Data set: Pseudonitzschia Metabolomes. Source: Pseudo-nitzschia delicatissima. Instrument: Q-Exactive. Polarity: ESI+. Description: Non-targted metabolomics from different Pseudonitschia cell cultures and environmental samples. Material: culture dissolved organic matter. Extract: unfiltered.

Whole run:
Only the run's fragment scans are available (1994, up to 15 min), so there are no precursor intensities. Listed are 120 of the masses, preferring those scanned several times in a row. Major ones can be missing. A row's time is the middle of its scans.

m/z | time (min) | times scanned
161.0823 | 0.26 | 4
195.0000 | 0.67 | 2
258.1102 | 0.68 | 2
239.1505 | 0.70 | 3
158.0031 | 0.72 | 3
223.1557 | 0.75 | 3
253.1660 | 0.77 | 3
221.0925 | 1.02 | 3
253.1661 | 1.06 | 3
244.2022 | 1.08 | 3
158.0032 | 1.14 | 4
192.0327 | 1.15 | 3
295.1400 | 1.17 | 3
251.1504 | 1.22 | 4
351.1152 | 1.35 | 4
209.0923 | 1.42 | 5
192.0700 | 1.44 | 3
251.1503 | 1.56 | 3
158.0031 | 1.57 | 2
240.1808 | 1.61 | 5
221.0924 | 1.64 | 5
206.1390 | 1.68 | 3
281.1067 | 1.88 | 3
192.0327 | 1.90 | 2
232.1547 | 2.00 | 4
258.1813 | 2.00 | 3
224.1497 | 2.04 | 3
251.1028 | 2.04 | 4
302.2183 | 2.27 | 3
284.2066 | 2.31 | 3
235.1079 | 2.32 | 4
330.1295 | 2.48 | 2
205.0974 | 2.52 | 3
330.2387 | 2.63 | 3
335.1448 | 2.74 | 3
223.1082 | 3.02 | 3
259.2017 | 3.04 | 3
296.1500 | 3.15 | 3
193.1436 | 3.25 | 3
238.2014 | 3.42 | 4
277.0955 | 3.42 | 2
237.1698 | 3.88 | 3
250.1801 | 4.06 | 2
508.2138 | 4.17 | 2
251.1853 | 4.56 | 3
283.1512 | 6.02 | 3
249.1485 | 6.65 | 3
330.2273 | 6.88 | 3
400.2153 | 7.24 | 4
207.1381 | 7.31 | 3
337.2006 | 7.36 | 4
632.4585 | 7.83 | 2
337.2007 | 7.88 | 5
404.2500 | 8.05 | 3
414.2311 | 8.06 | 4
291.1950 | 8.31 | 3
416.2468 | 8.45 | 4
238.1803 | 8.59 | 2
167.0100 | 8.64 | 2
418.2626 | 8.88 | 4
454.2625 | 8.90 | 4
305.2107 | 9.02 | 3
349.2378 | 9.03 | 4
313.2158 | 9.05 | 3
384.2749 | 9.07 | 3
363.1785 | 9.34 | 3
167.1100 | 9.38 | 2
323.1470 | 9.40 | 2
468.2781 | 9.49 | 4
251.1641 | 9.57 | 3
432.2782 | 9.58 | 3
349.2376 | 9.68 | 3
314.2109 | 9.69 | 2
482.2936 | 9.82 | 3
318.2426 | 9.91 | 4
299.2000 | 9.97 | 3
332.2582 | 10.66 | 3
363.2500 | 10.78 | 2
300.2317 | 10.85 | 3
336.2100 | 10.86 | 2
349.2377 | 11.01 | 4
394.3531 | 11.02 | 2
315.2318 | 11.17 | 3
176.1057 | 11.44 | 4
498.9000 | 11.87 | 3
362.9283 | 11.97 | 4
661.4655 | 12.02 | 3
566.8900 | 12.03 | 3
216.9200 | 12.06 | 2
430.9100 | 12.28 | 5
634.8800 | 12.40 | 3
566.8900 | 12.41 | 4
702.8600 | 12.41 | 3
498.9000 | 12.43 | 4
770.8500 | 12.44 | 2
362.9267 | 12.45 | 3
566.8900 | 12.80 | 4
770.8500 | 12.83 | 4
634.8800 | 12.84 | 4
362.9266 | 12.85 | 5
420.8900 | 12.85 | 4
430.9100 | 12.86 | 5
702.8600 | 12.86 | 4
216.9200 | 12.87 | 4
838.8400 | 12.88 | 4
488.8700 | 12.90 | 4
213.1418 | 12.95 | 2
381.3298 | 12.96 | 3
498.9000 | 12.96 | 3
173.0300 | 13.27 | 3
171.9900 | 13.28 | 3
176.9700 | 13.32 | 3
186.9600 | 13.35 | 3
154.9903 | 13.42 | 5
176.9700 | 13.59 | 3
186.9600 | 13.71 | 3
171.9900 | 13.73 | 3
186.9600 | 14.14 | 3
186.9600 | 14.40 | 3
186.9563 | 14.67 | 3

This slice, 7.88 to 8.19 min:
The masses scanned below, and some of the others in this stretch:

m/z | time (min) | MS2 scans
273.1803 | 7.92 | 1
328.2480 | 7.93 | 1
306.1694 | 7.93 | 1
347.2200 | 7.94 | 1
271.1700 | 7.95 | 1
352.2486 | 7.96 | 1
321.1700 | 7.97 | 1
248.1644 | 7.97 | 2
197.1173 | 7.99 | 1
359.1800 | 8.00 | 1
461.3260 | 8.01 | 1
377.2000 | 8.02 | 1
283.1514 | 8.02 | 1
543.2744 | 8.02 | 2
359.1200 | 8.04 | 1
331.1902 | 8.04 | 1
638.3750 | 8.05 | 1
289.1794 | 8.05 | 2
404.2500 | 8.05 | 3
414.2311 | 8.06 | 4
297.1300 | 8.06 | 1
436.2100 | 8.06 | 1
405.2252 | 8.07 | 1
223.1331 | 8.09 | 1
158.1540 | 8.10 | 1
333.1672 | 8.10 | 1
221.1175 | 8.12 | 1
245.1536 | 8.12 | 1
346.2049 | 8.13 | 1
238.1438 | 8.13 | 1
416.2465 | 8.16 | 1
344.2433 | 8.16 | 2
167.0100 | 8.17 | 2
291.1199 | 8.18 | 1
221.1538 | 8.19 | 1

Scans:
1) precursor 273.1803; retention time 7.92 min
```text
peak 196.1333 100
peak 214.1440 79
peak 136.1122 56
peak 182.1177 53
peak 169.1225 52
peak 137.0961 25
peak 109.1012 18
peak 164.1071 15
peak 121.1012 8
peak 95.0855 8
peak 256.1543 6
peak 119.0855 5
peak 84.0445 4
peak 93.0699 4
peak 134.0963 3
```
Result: Losses from the precursor: C3H9NO2 to 182.1177. Tentative formulas, best first: C13H25N2O4+ 0.89. Top candidate: [M+H]+ of C13H24N2O4. If C13H25N2O4+: assigned product ions: 256.1543 C13H22NO4+, 214.1440 C11H20NO3+, 196.1333 C11H18NO2+, 182.1177 C10H16NO2+, 169.1225 C10H17O2+, 164.1071 C10H14NO+, 137.0961 C9H13O+, 136.1122 C9H14N+, 121.1012 C9H13+, 119.0855 C9H11+, 109.1012 C8H13+, 95.0855 C7H11+, 84.0445 C4H6NO+.

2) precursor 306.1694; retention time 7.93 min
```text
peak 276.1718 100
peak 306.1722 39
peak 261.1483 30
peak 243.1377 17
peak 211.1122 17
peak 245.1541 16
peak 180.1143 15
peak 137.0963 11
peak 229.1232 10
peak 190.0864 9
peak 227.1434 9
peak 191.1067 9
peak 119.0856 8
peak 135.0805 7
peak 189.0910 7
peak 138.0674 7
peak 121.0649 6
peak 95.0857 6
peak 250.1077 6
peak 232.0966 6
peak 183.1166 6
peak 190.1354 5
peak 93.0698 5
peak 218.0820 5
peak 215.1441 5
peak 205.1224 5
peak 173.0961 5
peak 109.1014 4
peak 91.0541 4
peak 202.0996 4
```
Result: Losses from the precursor: CH3NO to 261.1483. Tentative formulas, best first: C17H24NO4+ 0.78. If C17H24NO4+: assigned product ions: 261.1483 C16H21O3+, 250.1077 C13H16NO4+, 245.1541 C16H21O2+, 243.1377 C16H19O2+, 232.0966 C13H14NO3+, 229.1232 C15H17O2+, 227.1434 C16H19O+, 218.0820 C12H12NO3+, 215.1441 C15H19O+, 211.1122 C15H15O+, 205.1224 C13H17O2+, 191.1067 C12H15O2+, 190.0864 C11H12NO2+, 189.0910 C12H13O2+, 183.1166 C14H15+, 173.0961 C12H13O+, 137.0963 C9H13O+, 135.0805 C9H11O+, 121.0649 C8H9O+, 119.0856 C9H11+, 109.1014 C8H13+, 95.0857 C7H11+, 93.0698 C7H9+, 91.0541 C7H7+.

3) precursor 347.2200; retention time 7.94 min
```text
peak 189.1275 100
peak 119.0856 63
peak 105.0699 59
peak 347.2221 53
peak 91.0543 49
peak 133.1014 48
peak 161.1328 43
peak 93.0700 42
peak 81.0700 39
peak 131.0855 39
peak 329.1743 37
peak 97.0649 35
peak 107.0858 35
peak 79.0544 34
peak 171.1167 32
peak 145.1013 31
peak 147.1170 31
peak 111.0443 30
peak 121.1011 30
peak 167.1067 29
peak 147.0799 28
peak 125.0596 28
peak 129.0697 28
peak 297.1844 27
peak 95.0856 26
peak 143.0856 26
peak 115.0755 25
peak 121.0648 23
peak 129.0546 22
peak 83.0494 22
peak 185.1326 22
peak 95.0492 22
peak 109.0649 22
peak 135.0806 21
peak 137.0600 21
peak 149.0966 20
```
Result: C21H31O4+; most likely C21H30O4 as [M+H]+. No structure assigned. (p = 0.75).
Peak assignments:
  79.0544 C6H7+
  81.0700 C6H9+
  83.0494 C5H7O+
  91.0543 C7H7+
  93.0700 C7H9+
  95.0492 C6H7O+
  95.0856 C7H11+
  97.0649 C6H9O+
  105.0699 C8H9+
  107.0858 C8H11+
  109.0649 C7H9O+
  111.0443 C6H7O2+
  115.0755 C6H11O2+
  119.0856 C9H11+
  121.0648 C8H9O+
  121.1011 C9H13+
  125.0596 C7H9O2+
  129.0546 C6H9O3+
  129.0697 C10H9+
  131.0855 C10H11+
  133.1014 C10H13+
  135.0806 C9H11O+
  137.0600 C8H9O2+
  143.0856 C11H11+
  145.1013 C11H13+
  147.0799 C10H11O+
  147.1170 C11H15+
  149.0966 C10H13O+
  161.1328 C12H17+
  167.1067 C10H15O2+
  171.1167 C13H15+
  185.1326 C14H17+
  189.1275 C13H17O+
  297.1844 C20H25O2+
  347.2221 precursor

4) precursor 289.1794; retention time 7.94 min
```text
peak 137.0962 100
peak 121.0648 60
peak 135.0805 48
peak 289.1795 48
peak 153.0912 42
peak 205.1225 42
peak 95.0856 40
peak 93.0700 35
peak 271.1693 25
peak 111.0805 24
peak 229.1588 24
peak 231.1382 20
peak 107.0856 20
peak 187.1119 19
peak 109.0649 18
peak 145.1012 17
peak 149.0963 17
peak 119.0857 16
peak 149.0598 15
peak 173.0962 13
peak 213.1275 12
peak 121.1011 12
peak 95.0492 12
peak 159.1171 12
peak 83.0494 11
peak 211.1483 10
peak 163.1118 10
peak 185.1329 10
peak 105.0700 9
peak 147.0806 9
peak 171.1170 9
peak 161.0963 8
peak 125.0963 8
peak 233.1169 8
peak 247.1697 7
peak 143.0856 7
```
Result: Composition C18H25O3+; not identified further. (p = 1.00).
Peak assignments:
  83.0494 C5H7O+
  93.0700 C7H9+
  95.0492 C6H7O+
  95.0856 C7H11+
  105.0700 C8H9+
  107.0856 C8H11+
  109.0649 C7H9O+
  111.0805 C7H11O+
  119.0857 C9H11+
  121.0648 C8H9O+
  121.1011 C9H13+
  125.0963 C8H13O+
  135.0805 C9H11O+
  137.0962 C9H13O+
  143.0856 C11H11+
  145.1012 C11H13+
  147.0806 C10H11O+
  149.0598 C9H9O2+
  149.0963 C10H13O+
  153.0912 C9H13O2+
  159.1171 C12H15+
  161.0963 C11H13O+
  163.1118 C11H15O+
  171.1170 C13H15+
  173.0962 C12H13O+
  185.1329 C14H17+
  187.1119 C13H15O+
  205.1225 C13H17O2+
  211.1483 C16H19+
  213.1275 C15H17O+
  229.1588 C16H21O+
  231.1382 C15H19O2+
  233.1169 C14H17O3+
  247.1697 C16H23O2+
  271.1693 C18H23O2+
  289.1795 precursor

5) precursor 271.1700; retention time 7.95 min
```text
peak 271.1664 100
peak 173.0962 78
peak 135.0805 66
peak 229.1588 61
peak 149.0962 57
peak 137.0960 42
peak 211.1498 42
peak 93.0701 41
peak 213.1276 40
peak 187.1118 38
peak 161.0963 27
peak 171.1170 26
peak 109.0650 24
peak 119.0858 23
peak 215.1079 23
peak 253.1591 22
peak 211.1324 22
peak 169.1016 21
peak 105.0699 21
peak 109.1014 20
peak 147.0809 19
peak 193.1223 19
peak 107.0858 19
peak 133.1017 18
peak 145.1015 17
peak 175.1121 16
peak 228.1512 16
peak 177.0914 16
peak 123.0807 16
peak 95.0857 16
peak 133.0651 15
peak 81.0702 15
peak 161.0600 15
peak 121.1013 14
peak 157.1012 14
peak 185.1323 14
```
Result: Losses from the precursor: H2O to 253.1591, C2H2O to 229.1588, C4H8 to 215.1079, C2H4O2 to 211.1498. Tentative formulas, best first: C18H23O2+ 0.84. If C18H23O2+: fragment formulas: 253.1591 C18H21O+, 229.1588 C16H21O+, 213.1276 C15H17O+, 193.1223 C12H17O2+, 187.1118 C13H15O+, 185.1323 C14H17+, 177.0914 C11H13O2+, 175.1121 C12H15O+, 173.0962 C12H13O+, 171.1170 C13H15+, 169.1016 C13H13+, 161.0963 C11H13O+, 161.0600 C10H9O2+, 157.1012 C12H13+, 149.0962 C10H13O+, 147.0809 C10H11O+, 145.1015 C11H13+, 137.0960 C9H13O+, 135.0805 C9H11O+, 133.1017 C10H13+, 133.0651 C9H9O+, 123.0807 C8H11O+, 121.1013 C9H13+, 119.0858 C9H11+, 109.1014 C8H13+, 109.0650 C7H9O+, 107.0858 C8H11+, 105.0699 C8H9+, 95.0857 C7H11+, 93.0701 C7H9+, 81.0702 C6H9+. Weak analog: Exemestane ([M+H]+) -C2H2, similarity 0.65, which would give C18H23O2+.

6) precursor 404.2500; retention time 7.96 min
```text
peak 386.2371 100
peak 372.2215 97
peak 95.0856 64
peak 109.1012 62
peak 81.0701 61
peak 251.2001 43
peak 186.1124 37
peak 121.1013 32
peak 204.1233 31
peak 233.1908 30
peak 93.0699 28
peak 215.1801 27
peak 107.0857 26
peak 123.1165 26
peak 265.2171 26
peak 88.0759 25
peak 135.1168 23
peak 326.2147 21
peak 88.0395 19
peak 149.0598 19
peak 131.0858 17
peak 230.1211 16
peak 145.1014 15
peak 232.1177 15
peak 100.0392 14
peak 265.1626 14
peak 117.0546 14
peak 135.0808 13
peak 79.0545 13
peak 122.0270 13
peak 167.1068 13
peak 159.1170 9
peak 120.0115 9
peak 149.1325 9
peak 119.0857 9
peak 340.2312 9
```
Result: Low-mass fragments fit 159.1170 C12H15+, 149.1325 C11H17+, 145.1014 C11H13+, 135.1168 C10H15+, 135.0808 C9H11O+, 131.0858 C10H11+, 123.1165 C9H15+, 121.1013 C9H13+, 119.0857 C9H11+, 117.0546 C5H9O3+, 109.1012 C8H13+, 107.0857 C8H11+, 100.0392 C4H6NO2+, 95.0856 C7H11+, 93.0699 C7H9+, 88.0759 C4H10NO+, 88.0395 C3H6NO2+, 81.0701 C6H9+, 79.0545 C6H7+.

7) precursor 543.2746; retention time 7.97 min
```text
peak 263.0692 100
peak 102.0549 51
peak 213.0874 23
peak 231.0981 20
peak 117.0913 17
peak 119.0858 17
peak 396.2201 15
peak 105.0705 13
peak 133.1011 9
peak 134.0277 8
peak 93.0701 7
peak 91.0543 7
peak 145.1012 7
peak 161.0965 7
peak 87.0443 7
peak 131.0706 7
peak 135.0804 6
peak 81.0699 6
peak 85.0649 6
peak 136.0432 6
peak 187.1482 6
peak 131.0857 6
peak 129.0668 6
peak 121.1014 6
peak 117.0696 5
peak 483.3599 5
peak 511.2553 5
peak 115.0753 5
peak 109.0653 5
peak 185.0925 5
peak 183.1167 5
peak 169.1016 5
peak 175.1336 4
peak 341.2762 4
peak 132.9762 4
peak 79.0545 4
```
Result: Low-mass fragments fit 145.1012 C11H13+, 135.0804 C9H11O+, 133.1011 C10H13+, 131.0857 C10H11+, 131.0706 C6H11O3+, 121.1014 C9H13+, 119.0858 C9H11+, 117.0913 C6H13O2+, 117.0696 C9H9+, 105.0705 C8H9+, 102.0549 C4H8NO2+, 93.0701 C7H9+, 91.0543 C7H7+, 87.0443 C4H7O2+, 85.0649 C5H9O+, 81.0699 C6H9+. Tentative formulas, best first: C26H43N2O8S+ 0.13.

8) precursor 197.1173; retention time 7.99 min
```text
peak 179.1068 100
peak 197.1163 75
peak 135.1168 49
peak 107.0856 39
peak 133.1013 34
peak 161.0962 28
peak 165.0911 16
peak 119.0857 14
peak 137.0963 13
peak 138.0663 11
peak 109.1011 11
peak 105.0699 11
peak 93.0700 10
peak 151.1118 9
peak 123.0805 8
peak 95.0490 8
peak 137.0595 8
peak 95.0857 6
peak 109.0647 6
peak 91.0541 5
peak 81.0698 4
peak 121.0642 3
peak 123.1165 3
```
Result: C11H16O3, seen as [M+H]+. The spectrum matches Loliolide, CC1(C)CC(O)CC2(C)OC(=O)C=C12 (MSI level 2).
Peak assignments:
  81.0698 C6H9+
  91.0541 C7H7+
  93.0700 C7H9+
  95.0490 C6H7O+
  95.0857 C7H11+
  105.0699 C8H9+
  107.0856 C8H11+
  109.0647 C7H9O+
  109.1011 C8H13+
  119.0857 C9H11+
  121.0642 C8H9O+
  123.0805 C8H11O+
  123.1165 C9H15+
  133.1013 C10H13+
  135.1168 C10H15+
  137.0595 C8H9O2+
  137.0963 C9H13O+
  151.1118 C10H15O+
  161.0962 C11H13O+
  179.1068 C11H15O2+
  197.1163 precursor

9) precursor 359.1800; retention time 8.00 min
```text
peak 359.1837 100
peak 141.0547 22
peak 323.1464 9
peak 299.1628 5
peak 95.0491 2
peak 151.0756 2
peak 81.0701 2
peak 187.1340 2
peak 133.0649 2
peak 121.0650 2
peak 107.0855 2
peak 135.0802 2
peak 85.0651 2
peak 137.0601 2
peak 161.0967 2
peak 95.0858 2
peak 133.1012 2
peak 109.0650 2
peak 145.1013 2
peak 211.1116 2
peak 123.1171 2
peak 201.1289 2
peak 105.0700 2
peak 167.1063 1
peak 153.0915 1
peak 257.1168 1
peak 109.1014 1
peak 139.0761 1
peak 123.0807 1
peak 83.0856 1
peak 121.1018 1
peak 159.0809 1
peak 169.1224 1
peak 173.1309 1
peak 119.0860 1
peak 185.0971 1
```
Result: Low-mass fragments fit 169.1224 C10H17O2+, 153.0915 C9H13O2+, 145.1013 C11H13+, 141.0547 C7H9O3+, 139.0761 C8H11O2+, 137.0601 C8H9O2+, 133.1012 C10H13+, 123.1171 C9H15+, 123.0807 C8H11O+, 121.1018 C9H13+, 121.0650 C8H9O+, 119.0860 C9H11+, 109.1014 C8H13+, 109.0650 C7H9O+, 107.0855 C8H11+, 105.0700 C8H9+, 95.0858 C7H11+, 95.0491 C6H7O+, 85.0651 C5H9O+, 83.0856 C6H11+, 81.0701 C6H9+.

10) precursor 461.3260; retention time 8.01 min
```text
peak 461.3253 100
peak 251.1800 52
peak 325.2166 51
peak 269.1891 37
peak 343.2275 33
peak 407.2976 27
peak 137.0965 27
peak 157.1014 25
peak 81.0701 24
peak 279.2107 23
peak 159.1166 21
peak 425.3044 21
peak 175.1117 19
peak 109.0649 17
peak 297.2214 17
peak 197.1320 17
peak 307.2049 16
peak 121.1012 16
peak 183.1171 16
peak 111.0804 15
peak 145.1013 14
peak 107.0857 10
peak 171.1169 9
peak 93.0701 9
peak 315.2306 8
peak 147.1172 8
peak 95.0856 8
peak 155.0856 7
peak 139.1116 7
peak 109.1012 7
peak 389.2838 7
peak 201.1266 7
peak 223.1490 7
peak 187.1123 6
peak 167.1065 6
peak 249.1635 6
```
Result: Best ion formula, uncertain: C28H45O5+. (p = 0.77).
Peak assignments:
  81.0701 C6H9+
  93.0701 C7H9+
  95.0856 C7H11+
  107.0857 C8H11+
  109.0649 C7H9O+
  109.1012 C8H13+
  111.0804 C7H11O+
  121.1012 C9H13+
  137.0965 C9H13O+
  139.1116 C9H15O+
  145.1013 C11H13+
  147.1172 C11H15+
  155.0856 C12H11+
  157.1014 C12H13+
  159.1166 C12H15+
  167.1065 C10H15O2+
  171.1169 C13H15+
  175.1117 C12H15O+
  183.1171 C14H15+
  187.1123 C13H15O+
  197.1320 C15H17+
  223.1490 C17H19+
  249.1635 C19H21+
  251.1800 C19H23+
  269.1891 C19H25O+
  297.2214 C21H29O+
  343.2275 C22H31O3+
  389.2838 C28H37O+
  425.3044 C28H41O3+
  461.3253 precursor

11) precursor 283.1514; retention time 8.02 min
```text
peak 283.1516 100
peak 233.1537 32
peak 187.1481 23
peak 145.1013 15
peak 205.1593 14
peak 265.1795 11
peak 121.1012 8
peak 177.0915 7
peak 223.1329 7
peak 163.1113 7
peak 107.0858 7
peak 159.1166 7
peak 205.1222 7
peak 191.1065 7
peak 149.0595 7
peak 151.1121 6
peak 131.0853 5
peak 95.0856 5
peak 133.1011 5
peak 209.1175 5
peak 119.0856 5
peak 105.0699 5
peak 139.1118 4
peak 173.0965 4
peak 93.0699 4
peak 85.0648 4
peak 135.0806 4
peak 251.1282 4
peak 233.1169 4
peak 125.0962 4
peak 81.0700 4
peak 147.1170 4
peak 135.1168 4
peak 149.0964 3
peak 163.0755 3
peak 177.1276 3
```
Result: Best ion formula, uncertain: C13H24NaO5+. Another ion of the same compound would help confirm this. (p = 0.82).
Peak assignments:
  81.0700 C6H9+
  85.0648 C5H9O+
  93.0699 C7H9+
  95.0856 C7H11+
  105.0699 C8H9+
  107.0858 C8H11+
  119.0856 C9H11+
  121.1012 C9H13+
  125.0962 C8H13O+
  131.0853 C10H11+
  133.1011 C10H13+
  135.0806 C9H11O+
  135.1168 C10H15+
  139.1118 C9H15O+
  145.1013 C11H13+
  147.1170 C11H15+
  149.0595 C9H9O2+
  149.0964 C10H13O+
  151.1121 C10H15O+
  159.1166 C12H15+
  163.0755 C10H11O2+
  163.1113 C11H15O+
  173.0965 C12H13O+
  177.0915 C11H13O2+
  177.1276 C12H17O+
  191.1065 C12H15O2+
  205.1222 C13H17O2+
  209.1175 C12H17O3+
  223.1329 C13H19O3+
  283.1516 precursor

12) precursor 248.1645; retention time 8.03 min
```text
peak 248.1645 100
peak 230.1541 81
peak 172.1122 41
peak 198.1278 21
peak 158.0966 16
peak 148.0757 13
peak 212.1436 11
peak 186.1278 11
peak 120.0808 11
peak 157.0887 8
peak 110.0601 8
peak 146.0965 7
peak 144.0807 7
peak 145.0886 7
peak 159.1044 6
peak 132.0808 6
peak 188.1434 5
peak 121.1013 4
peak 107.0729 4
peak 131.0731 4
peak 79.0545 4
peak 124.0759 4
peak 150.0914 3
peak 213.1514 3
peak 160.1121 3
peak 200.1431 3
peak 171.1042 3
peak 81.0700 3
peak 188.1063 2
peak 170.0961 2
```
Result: C15H22NO2+; most likely C15H21NO2 as [M+H]+. No structure assigned. (p = 0.84).
Peak assignments:
  79.0545 C6H7+
  110.0601 C6H8NO+
  120.0808 C8H10N+
  121.1013 C9H13+
  124.0759 C7H10NO+
  132.0808 C9H10N+
  144.0807 C10H10N+
  146.0965 C10H12N+
  148.0757 C9H10NO+
  150.0914 C9H12NO+
  158.0966 C11H12N+
  172.1122 C12H14N+
  186.1278 C13H16N+
  188.1434 C13H18N+
  198.1278 C14H16N+
  212.1436 C15H18N+
  230.1541 C15H20NO+
  248.1645 precursor

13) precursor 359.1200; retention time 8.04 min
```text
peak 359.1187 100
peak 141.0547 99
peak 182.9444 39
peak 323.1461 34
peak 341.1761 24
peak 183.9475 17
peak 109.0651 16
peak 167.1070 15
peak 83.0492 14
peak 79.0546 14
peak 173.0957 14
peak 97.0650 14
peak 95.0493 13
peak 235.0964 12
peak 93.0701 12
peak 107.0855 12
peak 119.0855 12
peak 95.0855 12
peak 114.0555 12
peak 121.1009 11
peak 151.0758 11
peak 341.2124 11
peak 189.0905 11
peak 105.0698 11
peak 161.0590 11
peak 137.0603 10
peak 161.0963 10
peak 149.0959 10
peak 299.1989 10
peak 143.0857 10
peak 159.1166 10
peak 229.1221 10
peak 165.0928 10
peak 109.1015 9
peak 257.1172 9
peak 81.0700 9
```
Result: Low-mass fragments fit 159.1166 C12H15+, 143.0857 C11H11+, 141.0547 C7H9O3+, 137.0603 C8H9O2+, 121.1009 C9H13+, 119.0855 C9H11+, 114.0555 C5H8NO2+, 109.1015 C8H13+, 109.0651 C7H9O+, 107.0855 C8H11+, 105.0698 C8H9+, 97.0650 C6H9O+, 95.0855 C7H11+, 95.0493 C6H7O+, 93.0701 C7H9+, 83.0492 C5H7O+, 81.0700 C6H9+, 79.0546 C6H7+.

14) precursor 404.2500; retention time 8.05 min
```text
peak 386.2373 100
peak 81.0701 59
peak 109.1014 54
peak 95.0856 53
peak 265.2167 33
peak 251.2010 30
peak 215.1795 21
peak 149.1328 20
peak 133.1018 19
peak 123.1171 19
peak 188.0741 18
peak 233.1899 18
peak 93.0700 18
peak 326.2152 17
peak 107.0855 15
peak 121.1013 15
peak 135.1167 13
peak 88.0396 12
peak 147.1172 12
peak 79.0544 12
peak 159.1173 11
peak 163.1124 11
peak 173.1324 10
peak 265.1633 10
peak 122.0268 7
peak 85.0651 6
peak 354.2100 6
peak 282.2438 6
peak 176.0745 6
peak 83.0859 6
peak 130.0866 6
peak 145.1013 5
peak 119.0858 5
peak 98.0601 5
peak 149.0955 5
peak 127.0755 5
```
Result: Low-mass fragments fit 173.1324 C13H17+, 163.1124 C11H15O+, 159.1173 C12H15+, 149.1328 C11H17+, 147.1172 C11H15+, 145.1013 C11H13+, 135.1167 C10H15+, 133.1018 C10H13+, 130.0866 C6H12NO2+, 123.1171 C9H15+, 121.1013 C9H13+, 109.1014 C8H13+, 107.0855 C8H11+, 95.0856 C7H11+, 93.0700 C7H9+, 88.0396 C3H6NO2+, 85.0651 C5H9O+, 83.0859 C6H11+, 81.0701 C6H9+, 79.0544 C6H7+.

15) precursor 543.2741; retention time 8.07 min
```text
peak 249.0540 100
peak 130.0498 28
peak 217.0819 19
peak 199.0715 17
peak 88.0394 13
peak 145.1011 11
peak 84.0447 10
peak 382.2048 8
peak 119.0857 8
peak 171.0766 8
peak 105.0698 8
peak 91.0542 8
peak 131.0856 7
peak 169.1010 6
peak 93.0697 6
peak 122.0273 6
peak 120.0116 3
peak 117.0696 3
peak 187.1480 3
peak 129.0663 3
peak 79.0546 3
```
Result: Low-mass fragments fit 171.0766 C7H11N2O3+, 169.1010 C13H13+, 145.1011 C11H13+, 131.0856 C10H11+, 130.0498 C5H8NO3+, 119.0857 C9H11+, 105.0698 C8H9+, 93.0697 C7H9+, 91.0542 C7H7+, 88.0394 C3H6NO2+, 84.0447 C4H6NO+. Tentative formulas, best first: C26H43N2O8S+ 0.47.

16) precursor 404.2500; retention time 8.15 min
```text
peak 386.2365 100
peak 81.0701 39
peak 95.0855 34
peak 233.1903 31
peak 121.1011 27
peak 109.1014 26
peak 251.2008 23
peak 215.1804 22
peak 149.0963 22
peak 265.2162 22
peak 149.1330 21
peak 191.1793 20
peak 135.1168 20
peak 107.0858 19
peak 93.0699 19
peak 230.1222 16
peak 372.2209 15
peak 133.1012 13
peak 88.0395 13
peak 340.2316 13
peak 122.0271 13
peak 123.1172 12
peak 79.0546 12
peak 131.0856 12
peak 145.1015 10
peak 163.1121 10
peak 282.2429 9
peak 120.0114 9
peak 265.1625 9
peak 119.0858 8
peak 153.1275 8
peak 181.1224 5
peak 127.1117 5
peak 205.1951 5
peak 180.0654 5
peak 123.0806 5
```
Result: Low-mass fragments fit 163.1121 C11H15O+, 153.1275 C10H17O+, 149.1330 C11H17+, 149.0963 C10H13O+, 145.1015 C11H13+, 135.1168 C10H15+, 133.1012 C10H13+, 131.0856 C10H11+, 127.1117 C8H15O+, 123.1172 C9H15+, 121.1011 C9H13+, 119.0858 C9H11+, 109.1014 C8H13+, 107.0858 C8H11+, 95.0855 C7H11+, 93.0699 C7H9+, 88.0395 C3H6NO2+, 81.0701 C6H9+, 79.0546 C6H7+.

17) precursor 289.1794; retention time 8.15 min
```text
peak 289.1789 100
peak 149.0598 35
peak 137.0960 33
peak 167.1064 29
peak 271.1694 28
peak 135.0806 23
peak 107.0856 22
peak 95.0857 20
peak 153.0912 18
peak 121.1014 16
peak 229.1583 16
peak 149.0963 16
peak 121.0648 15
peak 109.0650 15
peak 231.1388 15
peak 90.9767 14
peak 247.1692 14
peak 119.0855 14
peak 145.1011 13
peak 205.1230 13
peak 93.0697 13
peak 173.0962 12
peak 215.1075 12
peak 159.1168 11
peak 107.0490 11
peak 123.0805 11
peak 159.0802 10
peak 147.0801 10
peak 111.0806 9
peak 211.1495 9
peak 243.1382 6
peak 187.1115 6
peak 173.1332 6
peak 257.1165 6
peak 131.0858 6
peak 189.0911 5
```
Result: Composition C18H25O3+; not identified further. (p = 1.00).
Peak assignments:
  93.0697 C7H9+
  95.0857 C7H11+
  107.0490 C7H7O+
  107.0856 C8H11+
  109.0650 C7H9O+
  111.0806 C7H11O+
  119.0855 C9H11+
  121.0648 C8H9O+
  121.1014 C9H13+
  123.0805 C8H11O+
  131.0858 C10H11+
  135.0806 C9H11O+
  137.0960 C9H13O+
  145.1011 C11H13+
  147.0801 C10H11O+
  149.0598 C9H9O2+
  149.0963 C10H13O+
  153.0912 C9H13O2+
  159.0802 C11H11O+
  159.1168 C12H15+
  167.1064 C10H15O2+
  173.0962 C12H13O+
  173.1332 C13H17+
  187.1115 C13H15O+
  189.0911 C12H13O2+
  205.1230 C13H17O2+
  215.1075 C14H15O2+
  229.1583 C16H21O+
  231.1388 C15H19O2+
  243.1382 C16H19O2+
  247.1692 C16H23O2+
  271.1694 C18H23O2+
  289.1789 precursor

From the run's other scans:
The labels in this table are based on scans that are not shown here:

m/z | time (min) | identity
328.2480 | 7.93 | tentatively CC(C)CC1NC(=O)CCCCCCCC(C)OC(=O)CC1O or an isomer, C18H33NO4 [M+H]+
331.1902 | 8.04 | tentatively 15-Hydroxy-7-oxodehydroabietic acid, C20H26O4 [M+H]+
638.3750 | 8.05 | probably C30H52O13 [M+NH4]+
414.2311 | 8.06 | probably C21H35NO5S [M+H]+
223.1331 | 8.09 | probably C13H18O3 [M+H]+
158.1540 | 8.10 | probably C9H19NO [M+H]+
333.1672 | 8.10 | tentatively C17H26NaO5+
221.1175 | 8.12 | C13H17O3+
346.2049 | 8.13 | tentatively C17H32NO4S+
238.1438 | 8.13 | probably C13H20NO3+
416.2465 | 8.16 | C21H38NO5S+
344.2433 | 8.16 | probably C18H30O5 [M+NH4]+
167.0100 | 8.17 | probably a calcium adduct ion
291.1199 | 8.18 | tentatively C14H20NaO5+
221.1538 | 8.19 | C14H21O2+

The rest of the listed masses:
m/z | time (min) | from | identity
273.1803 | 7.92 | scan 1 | unknown
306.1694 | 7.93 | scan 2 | unknown
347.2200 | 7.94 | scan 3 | probably C21H30O4 [M+H]+
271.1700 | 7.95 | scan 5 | unknown
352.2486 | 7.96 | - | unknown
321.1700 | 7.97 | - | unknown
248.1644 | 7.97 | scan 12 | probably C15H21NO2 [M+H]+
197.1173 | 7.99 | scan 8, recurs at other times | putatively Loliolide, C11H16O3 [M+H]+ (perhaps background, or a peak's tail)
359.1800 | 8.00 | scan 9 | unknown
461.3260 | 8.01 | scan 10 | tentatively C28H45O5+
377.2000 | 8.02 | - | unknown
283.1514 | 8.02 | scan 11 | tentatively C13H24NaO5+
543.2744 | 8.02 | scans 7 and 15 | unknown
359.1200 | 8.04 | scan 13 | unknown
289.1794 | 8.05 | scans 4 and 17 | C18H25O3+
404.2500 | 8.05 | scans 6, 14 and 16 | unknown
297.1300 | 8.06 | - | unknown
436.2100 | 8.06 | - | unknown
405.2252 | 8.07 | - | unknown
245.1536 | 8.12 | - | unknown